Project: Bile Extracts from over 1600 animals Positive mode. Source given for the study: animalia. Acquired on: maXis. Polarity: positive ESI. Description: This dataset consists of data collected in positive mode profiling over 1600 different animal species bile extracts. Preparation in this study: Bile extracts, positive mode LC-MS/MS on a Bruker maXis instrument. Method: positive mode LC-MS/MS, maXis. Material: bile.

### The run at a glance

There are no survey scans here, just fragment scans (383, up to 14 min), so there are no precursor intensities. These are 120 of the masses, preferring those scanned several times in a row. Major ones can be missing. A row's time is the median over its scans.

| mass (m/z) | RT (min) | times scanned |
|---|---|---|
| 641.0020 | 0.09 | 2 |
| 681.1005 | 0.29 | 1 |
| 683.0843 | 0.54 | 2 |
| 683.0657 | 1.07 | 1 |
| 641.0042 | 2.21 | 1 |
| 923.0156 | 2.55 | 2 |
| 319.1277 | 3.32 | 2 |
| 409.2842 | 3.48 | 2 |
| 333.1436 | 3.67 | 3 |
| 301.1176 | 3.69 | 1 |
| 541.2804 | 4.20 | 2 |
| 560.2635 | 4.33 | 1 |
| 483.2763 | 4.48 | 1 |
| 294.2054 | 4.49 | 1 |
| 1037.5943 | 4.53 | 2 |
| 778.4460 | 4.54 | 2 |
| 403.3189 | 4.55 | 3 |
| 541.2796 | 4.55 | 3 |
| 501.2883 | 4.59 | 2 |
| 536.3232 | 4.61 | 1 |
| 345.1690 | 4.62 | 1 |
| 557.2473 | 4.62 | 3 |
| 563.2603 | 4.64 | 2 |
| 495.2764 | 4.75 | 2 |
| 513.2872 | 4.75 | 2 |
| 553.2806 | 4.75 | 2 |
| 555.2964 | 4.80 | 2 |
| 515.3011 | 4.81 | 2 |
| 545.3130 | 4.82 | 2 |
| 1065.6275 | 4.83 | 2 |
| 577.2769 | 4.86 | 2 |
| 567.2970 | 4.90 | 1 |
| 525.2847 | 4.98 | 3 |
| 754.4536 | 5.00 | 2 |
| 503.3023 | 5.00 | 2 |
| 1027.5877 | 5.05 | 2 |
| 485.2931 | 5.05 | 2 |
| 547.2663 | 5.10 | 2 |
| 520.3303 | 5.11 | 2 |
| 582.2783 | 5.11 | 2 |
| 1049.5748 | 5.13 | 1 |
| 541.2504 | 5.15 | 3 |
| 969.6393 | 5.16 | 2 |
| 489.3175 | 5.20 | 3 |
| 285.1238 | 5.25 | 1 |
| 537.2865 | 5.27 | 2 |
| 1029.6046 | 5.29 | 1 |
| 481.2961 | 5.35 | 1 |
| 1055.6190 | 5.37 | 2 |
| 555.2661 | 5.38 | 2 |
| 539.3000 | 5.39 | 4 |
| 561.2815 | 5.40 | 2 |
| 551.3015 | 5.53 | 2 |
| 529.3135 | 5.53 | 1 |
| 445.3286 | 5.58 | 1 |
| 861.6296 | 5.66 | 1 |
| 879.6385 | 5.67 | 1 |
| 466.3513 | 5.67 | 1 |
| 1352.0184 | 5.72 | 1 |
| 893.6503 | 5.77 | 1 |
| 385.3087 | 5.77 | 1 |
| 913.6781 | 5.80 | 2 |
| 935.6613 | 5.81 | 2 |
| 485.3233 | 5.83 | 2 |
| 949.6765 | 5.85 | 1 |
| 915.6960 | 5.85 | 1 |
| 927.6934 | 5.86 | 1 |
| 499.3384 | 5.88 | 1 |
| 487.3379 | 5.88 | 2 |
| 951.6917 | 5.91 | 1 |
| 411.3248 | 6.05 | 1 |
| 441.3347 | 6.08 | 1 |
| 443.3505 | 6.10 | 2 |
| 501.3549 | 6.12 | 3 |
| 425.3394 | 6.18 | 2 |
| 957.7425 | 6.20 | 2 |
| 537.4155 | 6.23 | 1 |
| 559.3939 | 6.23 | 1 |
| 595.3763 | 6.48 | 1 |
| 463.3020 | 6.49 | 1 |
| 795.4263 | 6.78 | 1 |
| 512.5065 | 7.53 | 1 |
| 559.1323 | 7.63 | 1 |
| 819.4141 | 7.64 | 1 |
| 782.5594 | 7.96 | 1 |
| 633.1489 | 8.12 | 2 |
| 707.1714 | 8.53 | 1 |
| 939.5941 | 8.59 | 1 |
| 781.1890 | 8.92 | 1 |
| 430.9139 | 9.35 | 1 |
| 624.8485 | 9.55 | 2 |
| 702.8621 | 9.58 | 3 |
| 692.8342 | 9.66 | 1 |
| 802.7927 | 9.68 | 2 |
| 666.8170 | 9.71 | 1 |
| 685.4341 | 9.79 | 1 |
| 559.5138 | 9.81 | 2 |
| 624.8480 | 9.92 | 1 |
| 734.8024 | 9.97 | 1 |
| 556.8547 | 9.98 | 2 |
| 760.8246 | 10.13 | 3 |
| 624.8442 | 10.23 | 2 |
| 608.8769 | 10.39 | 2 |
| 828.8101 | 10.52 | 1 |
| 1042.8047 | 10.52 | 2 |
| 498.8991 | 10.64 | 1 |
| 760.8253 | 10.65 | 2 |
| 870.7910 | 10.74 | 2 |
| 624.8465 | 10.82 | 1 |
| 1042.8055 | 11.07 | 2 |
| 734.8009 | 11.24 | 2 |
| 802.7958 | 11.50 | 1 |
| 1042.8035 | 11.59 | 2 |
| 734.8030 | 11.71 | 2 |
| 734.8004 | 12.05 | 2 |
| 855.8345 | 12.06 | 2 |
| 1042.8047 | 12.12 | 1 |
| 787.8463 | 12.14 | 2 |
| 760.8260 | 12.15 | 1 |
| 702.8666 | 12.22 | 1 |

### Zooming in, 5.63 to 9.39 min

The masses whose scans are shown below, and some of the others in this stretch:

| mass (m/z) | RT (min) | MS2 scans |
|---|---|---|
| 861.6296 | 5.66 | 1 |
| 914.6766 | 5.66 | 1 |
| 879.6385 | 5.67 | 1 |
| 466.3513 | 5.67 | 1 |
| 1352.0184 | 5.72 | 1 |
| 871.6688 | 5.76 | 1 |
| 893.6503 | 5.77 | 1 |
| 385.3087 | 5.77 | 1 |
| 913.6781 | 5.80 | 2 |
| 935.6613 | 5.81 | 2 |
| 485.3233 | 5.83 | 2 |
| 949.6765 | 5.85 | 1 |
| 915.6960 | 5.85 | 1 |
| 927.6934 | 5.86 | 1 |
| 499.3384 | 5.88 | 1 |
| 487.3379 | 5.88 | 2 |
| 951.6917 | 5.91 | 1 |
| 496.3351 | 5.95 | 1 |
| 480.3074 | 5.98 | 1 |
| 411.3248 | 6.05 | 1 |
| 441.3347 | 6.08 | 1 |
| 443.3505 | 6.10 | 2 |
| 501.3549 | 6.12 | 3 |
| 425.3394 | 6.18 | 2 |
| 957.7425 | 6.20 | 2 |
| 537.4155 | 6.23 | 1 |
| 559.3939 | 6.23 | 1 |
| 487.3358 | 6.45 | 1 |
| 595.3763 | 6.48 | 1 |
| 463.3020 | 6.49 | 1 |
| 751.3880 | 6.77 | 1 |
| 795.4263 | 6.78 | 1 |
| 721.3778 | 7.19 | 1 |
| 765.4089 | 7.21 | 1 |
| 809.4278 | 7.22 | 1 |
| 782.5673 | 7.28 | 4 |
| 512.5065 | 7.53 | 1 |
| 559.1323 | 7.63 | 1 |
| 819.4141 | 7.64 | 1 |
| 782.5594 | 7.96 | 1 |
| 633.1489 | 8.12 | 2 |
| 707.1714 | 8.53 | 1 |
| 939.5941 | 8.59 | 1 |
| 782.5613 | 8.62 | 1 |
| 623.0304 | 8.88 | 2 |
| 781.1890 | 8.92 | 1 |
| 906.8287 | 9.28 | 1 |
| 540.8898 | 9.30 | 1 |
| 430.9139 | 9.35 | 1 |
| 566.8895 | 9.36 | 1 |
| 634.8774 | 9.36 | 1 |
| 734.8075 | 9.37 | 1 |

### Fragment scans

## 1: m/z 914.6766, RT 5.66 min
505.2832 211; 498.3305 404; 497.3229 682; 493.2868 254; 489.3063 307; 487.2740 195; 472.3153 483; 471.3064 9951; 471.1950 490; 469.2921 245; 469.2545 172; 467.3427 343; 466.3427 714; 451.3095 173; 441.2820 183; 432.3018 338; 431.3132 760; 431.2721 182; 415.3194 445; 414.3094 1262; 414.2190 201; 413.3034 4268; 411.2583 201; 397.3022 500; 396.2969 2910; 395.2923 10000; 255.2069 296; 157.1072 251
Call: C54H92NO10+; most likely C27H44O5 as [2M+NH4]+. No structure assigned. Another ion of the same compound would help confirm this.
Annotated peaks: m/z 498.3305 C23H48NO10+; m/z 472.3153 C21H46NO10+; m/z 431.3132 C27H43O4+; m/z 415.3194 C27H43O3+; m/z 413.3034 C27H41O3+; m/z 395.2923 C27H39O2+

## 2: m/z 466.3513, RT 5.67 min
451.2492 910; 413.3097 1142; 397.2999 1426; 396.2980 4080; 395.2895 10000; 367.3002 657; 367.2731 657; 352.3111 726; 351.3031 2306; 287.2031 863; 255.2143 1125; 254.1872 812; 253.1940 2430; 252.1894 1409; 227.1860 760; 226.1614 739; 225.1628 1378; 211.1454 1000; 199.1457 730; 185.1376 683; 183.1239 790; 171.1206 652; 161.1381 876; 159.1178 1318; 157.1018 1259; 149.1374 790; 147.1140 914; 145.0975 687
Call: C27H48NO5+; most likely C27H44O5 as [M+NH4]+. No structure assigned. Likely class: Steroids and steroid derivatives. This scan alone may not settle the call.
Annotated peaks: m/z 367.3002 C26H39O+; m/z 351.3031 C26H39+; m/z 253.1940 C19H25+; m/z 225.1628 C17H21+; m/z 159.1178 C12H15+; m/z 157.1018 C12H13+
Ranked candidates for C27H44O5 [M+NH4]+: CC(CCC(O)C(C)C(=O)O)C1CCC2C3C(O)C=C4CC(O)CCC4(C)C3CCC12C (0.08); CC(=CCCC(C)C1CCC2C3C(O)CC4CC(O)CCC4(C)C3CC(O)C12C)C(=O)O (0.04); something else (0.88)

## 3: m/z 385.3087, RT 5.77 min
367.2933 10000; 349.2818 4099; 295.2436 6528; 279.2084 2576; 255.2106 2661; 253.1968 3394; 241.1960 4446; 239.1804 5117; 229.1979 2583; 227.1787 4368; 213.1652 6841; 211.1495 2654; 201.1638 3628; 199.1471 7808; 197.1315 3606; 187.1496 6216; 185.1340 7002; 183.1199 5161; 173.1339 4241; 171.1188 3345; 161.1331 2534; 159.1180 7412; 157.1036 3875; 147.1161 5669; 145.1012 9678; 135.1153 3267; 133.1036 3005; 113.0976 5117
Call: The ion is C26H41O2+.
Annotated peaks: m/z 295.2436 C22H31+ loss of C4H10O2; m/z 255.2106 C19H27+ loss of C7H14O2; m/z 253.1968 C19H25+ loss of C7H16O2; m/z 241.1960 C18H25+ loss of C8H16O2; m/z 239.1804 C18H23+ loss of C8H18O2; m/z 227.1787 C17H23+ loss of C9H18O2; m/z 213.1652 C16H21+ loss of C10H20O2; m/z 211.1495 C16H19+ loss of C10H22O2; m/z 201.1638 C15H21+ loss of C11H20O2; m/z 199.1471 C15H19+ loss of C11H22O2; m/z 197.1315 C15H17+ loss of C11H24O2; m/z 187.1496 C14H19+ loss of C12H22O2; m/z 185.1340 C14H17+; m/z 161.1331 C12H17+; m/z 159.1180 C12H15+; m/z 147.1161 C11H15+; m/z 145.1012 C11H13+; m/z 135.1153 C10H15+

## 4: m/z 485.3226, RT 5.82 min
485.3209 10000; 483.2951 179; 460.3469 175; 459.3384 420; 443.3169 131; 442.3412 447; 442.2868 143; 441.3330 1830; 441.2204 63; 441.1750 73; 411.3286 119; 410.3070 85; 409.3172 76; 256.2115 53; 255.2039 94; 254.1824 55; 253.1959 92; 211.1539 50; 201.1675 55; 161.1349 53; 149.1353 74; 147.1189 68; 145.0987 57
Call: Ion formula probably C28H46NaO5+.
Annotated peaks: m/z 485.3209 precursor; m/z 443.3169 C28H43O4+; m/z 441.3330 C27H46NaO3+ loss of CO2; m/z 411.3286 C28H43O2+; m/z 253.1959 C19H25+

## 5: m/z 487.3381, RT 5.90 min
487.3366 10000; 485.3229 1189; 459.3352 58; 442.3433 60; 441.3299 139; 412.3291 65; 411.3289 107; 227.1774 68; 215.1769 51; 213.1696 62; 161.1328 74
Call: Ion formula probably C28H48NaO5+.

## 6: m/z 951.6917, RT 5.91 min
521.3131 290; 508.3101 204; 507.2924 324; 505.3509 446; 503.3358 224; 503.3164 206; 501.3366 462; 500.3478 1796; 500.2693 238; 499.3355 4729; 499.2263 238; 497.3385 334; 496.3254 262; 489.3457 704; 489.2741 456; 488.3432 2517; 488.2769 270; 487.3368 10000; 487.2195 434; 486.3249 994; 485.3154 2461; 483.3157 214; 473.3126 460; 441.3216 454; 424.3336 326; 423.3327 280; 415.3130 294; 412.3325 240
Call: C56H96NaO10+; most likely C28H48O5 as [2M+Na]+. No structure assigned. Likely class: Steroids and steroid derivatives. Another ion of the same compound would help confirm this.

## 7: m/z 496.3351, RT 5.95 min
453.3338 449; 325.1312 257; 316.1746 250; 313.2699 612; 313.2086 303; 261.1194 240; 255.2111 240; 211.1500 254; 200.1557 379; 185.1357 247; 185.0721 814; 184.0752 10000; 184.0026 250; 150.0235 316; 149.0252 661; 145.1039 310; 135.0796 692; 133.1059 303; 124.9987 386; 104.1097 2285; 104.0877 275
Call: The ion is C24H51NO7P+. Likely class: Glycerophospholipids.
Annotated peaks: m/z 453.3338 C23H50O6P+ loss of HNCO; m/z 184.0752 C12H10NO+; m/z 135.0796 C9H11O+

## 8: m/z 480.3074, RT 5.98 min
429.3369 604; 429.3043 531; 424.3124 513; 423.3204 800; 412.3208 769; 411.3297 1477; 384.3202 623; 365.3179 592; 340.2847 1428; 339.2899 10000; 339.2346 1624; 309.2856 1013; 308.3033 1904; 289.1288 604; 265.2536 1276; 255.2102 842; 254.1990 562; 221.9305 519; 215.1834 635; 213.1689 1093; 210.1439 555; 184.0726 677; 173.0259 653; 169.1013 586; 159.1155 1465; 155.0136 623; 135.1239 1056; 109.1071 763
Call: Ion formula probably C23H47NO7P+. Likely class: Glycerophospholipids.
Annotated peaks: m/z 365.3179 C20H46O3P+ loss of C3HNO4; m/z 340.2847 C20H38NO3+ loss of C3H9O4P; m/z 339.2899 C21H39O3+ loss of C2H8NO4P; m/z 265.2536 C18H33O+; m/z 255.2102 C19H27+; m/z 184.0726 C5H15NO4P+; m/z 169.1013 C13H13+; m/z 159.1155 C12H15+

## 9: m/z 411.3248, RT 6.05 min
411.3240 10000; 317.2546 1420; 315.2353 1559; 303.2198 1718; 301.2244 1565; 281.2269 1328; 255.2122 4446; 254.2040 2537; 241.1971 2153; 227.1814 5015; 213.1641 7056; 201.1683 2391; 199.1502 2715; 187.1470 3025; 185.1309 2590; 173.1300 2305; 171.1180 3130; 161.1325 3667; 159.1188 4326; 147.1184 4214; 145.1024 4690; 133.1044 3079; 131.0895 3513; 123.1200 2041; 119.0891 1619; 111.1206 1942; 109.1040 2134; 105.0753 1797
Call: Ion formula probably C28H43O2+.

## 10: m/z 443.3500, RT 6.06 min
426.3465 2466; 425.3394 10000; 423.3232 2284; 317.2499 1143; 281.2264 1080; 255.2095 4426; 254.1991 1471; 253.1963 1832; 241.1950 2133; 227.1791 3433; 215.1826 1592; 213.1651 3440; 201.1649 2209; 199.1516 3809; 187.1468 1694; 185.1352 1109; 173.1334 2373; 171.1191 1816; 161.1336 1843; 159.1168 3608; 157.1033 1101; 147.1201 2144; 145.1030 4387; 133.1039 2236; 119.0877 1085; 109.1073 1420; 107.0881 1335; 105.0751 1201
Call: C29H47O3+; most likely C29H50O5 as [M+H-2H2O]+. No structure assigned. Likely class: Steroids and steroid derivatives.
Annotated peaks: m/z 425.3394 C29H45O2+ loss of H2O; m/z 317.2499 C21H33O2+ loss of C8H14O; m/z 281.2264 C21H29+ loss of C8H18O3; m/z 255.2095 C19H27+ loss of C10H20O3; m/z 253.1963 C19H25+ loss of C10H22O3; m/z 241.1950 C18H25+; m/z 227.1791 C17H23+; m/z 213.1651 C16H21+; m/z 201.1649 C15H21+; m/z 187.1468 C14H19+; m/z 173.1334 C13H17+; m/z 161.1336 C12H17+; m/z 159.1168 C12H15+

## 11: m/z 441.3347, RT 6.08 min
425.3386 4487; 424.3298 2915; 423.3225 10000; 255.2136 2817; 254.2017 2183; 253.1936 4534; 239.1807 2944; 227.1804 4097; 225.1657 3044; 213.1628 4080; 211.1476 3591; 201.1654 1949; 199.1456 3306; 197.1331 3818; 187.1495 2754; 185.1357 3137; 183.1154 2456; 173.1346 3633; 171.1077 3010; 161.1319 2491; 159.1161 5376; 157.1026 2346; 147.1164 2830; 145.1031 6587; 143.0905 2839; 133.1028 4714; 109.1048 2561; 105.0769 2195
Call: The ion is C29H45O3+. Likely class: Steroids and steroid derivatives.
Annotated peaks: m/z 423.3225 C29H43O2+ loss of H2O; m/z 253.1936 C19H25+ loss of C10H20O3; m/z 239.1807 C18H23+; m/z 227.1804 C17H23+; m/z 213.1628 C16H21+; m/z 211.1476 C16H19+; m/z 201.1654 C15H21+; m/z 197.1331 C15H17+; m/z 187.1495 C14H19+; m/z 183.1154 C14H15+; m/z 161.1319 C12H17+; m/z 159.1161 C12H15+; m/z 147.1164 C11H15+

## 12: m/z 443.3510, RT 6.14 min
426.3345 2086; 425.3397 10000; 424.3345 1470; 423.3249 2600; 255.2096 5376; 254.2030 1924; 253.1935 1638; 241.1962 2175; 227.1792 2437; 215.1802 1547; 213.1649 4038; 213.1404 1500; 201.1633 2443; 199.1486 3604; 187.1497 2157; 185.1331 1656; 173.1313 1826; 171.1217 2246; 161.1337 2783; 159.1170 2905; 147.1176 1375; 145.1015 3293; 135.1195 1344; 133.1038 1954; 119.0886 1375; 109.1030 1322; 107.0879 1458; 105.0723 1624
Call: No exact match. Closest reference: Trihydroxycoprostane, CC(C)CCCC(C)C1CCC2C3C(O)CC4CC(O)CCC4(C)C3CC(O)C12C ([M+H-2H2O]+ 385.3465), shifted by +58.0055 (+C2H2O2). 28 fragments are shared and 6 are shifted. Ion formula C29H47O3+. Treat the relationship as a lead only.
Annotated peaks: m/z 425.3397 C29H45O2+ loss of H2O; m/z 255.2096 C19H27+ loss of C10H20O3; m/z 253.1935 C19H25+ loss of C10H22O3; m/z 241.1962 C18H25+; m/z 227.1792 C17H23+; m/z 215.1802 C16H23+; m/z 213.1649 C16H21+; m/z 201.1633 C15H21+; m/z 199.1486 C15H19+; m/z 187.1497 C14H19+; m/z 185.1331 C14H17+; m/z 173.1313 C13H17+; m/z 161.1337 C12H17+; m/z 159.1170 C12H15+; m/z 147.1176 C11H15+; m/z 145.1015 C11H13+

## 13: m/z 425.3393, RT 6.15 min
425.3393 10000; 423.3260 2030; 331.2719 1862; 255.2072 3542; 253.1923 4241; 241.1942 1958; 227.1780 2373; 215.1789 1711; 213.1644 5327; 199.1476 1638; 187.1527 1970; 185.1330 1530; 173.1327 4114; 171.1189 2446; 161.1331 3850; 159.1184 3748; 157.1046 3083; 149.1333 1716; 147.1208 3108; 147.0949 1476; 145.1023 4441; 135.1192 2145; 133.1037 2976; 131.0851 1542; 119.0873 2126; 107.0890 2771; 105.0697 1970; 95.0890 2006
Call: Ion formula probably C29H45O2+. This scan alone may not settle the call.

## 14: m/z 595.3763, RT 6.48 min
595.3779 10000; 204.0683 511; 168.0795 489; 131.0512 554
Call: The ion is C31H56NaO9+. Another ion of the same compound would help confirm this.

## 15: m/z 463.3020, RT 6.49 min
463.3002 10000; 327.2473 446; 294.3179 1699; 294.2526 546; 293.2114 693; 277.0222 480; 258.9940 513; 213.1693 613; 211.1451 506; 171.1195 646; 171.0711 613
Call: The ion is C25H44NaO6+. Another ion of the same compound would help confirm this.

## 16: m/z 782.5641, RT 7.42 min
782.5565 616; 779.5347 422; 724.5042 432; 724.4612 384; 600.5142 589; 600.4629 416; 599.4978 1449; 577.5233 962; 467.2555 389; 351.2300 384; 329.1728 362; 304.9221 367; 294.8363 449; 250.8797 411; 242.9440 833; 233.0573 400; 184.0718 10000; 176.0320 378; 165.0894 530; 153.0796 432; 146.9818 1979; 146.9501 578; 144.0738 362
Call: The ion is C42H82NNaO8P+. Likely class: Glycerophospholipids.
Annotated peaks: m/z 782.5565 precursor; m/z 577.5233 C37H69O4+; m/z 146.9818 C2H5NaO4P+

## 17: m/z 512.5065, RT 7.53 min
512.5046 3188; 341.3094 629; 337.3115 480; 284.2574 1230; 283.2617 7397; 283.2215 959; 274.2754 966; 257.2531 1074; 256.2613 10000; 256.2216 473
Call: The ion is C32H66NO3+. Likely class: Fatty Acyls.
Annotated peaks: m/z 512.5046 precursor; m/z 284.2574 C17H34NO2+; m/z 283.2617 C18H35O2+; m/z 274.2754 C16H36NO2+; m/z 256.2613 C16H34NO+
Ranked candidates for C32H65NO3 [M+H]+: 2-[dodecyl(2-hydroxyethyl)amino]ethyl hexadecanoate, CCCCCCCCCCCCCCCC(=O)OCCN(CCO)CCCCCCCCCCCC (0.11); something else (0.89)

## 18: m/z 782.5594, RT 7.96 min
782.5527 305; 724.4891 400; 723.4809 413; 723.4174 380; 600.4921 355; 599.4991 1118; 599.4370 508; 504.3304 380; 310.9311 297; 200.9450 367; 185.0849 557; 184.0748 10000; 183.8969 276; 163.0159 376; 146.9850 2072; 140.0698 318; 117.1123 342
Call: The ion is C42H82NNaO8P+.
Annotated peaks: m/z 724.4891 C38H72NNaO8P+ loss of C4H10; m/z 184.0748 C12H10NO+; m/z 146.9850 C4H4O4P+

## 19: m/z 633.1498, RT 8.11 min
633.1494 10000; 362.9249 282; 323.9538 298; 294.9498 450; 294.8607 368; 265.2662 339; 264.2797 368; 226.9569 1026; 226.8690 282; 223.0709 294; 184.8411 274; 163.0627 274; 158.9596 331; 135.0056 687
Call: Likely siloxane background ion. This scan alone may not settle the call.

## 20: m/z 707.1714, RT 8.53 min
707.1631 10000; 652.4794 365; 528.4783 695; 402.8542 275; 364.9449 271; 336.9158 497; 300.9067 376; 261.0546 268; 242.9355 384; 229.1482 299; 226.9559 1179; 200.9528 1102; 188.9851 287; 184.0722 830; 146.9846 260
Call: Likely siloxane background ion. This scan alone may not settle the call.

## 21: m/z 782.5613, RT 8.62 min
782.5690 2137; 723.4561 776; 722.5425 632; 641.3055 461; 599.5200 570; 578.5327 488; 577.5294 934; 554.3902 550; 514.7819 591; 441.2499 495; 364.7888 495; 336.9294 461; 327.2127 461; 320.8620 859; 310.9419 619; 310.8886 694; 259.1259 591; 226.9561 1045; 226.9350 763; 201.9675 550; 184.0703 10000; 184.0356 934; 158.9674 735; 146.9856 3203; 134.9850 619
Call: The ion is C42H82NNaO8P+. Likely class: Glycerophospholipids. This scan alone may not settle the call.
Annotated peaks: m/z 782.5690 precursor; m/z 722.5425 C40H78NNaO6P+ loss of C2H4O2; m/z 578.5327 C40H68NO+; m/z 554.3902 C29H58NNaO5P+; m/z 134.9850 C3H4O4P+

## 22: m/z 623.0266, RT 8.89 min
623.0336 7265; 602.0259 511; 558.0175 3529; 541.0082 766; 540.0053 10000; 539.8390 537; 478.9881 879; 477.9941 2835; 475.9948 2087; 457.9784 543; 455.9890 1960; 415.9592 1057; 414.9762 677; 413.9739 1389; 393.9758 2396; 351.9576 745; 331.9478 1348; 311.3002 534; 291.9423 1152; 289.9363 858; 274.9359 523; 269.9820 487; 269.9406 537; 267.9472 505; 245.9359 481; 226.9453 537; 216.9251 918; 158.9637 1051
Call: Likely inorganic or metal-containing ion. This scan alone may not settle the call.

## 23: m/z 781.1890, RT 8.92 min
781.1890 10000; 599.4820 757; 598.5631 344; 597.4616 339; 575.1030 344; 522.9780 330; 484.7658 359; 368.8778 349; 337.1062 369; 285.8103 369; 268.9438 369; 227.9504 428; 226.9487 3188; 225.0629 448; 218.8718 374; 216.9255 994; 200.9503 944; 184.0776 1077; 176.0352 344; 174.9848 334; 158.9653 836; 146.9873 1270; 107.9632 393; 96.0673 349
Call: Likely siloxane background ion. This scan alone may not settle the call.

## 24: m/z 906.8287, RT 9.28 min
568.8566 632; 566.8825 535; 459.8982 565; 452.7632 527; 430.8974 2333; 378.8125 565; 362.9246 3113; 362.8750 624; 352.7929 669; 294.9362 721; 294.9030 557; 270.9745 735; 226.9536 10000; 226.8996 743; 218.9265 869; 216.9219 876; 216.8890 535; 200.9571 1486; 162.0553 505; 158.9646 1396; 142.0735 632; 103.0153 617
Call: Likely salt cluster ion. This scan alone may not settle the call.

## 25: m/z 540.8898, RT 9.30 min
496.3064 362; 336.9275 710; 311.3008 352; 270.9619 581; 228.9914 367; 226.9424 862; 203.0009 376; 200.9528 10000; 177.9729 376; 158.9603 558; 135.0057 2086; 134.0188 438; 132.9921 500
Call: Likely inorganic or metal-containing ion.

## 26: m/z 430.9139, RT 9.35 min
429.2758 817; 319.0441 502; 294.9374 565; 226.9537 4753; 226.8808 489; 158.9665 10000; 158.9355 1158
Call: Likely salt cluster ion.

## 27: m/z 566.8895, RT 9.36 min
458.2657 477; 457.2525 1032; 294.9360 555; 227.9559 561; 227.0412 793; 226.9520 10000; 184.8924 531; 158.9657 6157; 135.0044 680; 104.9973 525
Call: Likely salt cluster ion.

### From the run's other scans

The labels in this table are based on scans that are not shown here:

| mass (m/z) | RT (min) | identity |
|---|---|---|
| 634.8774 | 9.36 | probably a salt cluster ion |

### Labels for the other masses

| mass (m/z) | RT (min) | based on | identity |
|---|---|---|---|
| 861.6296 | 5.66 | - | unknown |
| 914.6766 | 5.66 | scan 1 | probably C27H44O5 [2M+NH4]+ |
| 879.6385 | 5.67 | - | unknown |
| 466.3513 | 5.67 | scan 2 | probably C27H44O5 [M+NH4]+ |
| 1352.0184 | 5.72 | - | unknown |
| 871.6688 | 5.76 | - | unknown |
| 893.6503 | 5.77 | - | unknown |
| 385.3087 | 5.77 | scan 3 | C26H41O2+ |
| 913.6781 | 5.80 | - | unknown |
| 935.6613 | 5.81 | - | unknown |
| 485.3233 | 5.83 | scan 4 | tentatively C28H46NaO5+ |
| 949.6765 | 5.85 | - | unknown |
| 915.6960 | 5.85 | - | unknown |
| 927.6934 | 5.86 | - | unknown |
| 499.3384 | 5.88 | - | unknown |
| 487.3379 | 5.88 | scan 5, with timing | probably [M+Na]+ of the molecule that gives 951.6917 (C28H48O5) |
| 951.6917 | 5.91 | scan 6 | probably C28H48O5 [2M+Na]+ |
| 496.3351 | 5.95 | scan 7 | C24H51NO7P+ |
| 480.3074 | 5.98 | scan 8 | tentatively C23H47NO7P+ |
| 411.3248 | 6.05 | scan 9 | tentatively C28H43O2+ |
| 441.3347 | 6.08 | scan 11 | C29H45O3+ |
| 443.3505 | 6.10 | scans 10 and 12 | probably C29H50O5 [M+H-2H2O]+ |
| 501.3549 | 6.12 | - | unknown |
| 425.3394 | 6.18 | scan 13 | tentatively C29H45O2+ |
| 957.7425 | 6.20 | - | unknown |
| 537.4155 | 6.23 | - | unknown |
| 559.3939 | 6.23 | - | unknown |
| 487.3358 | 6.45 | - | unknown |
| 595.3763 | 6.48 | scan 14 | probably C31H56NaO9+ |
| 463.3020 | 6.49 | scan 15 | probably C25H44NaO6+ |
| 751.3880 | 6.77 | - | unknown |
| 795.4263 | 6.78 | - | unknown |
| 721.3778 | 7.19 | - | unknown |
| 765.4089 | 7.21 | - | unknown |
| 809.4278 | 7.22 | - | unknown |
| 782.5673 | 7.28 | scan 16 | C42H82NNaO8P+ |
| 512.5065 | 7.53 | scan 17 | C32H66NO3+ |
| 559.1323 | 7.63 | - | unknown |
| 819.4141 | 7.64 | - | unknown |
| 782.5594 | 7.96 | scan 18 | C42H82NNaO8P+ |
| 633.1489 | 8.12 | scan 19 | probably a siloxane background ion |
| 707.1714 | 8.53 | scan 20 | probably a siloxane background ion |
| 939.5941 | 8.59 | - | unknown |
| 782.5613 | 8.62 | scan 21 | probably C42H82NNaO8P+ |
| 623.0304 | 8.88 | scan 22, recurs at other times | probably an inorganic or metal-containing ion (perhaps background, or a peak's tail) |
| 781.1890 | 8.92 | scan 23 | probably a siloxane background ion |
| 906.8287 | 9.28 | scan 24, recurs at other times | probably a salt cluster ion (perhaps background, or a peak's tail) |
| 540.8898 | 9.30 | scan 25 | probably an inorganic or metal-containing ion |
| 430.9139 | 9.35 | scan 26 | probably a salt cluster ion |
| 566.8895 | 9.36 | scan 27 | probably a salt cluster ion |
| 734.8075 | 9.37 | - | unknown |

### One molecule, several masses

- At 5.91 min, 2 masses probably come from one molecule, C28H48O5: 951.6917 [2M+Na]+ and 487.3379 [M+Na]+.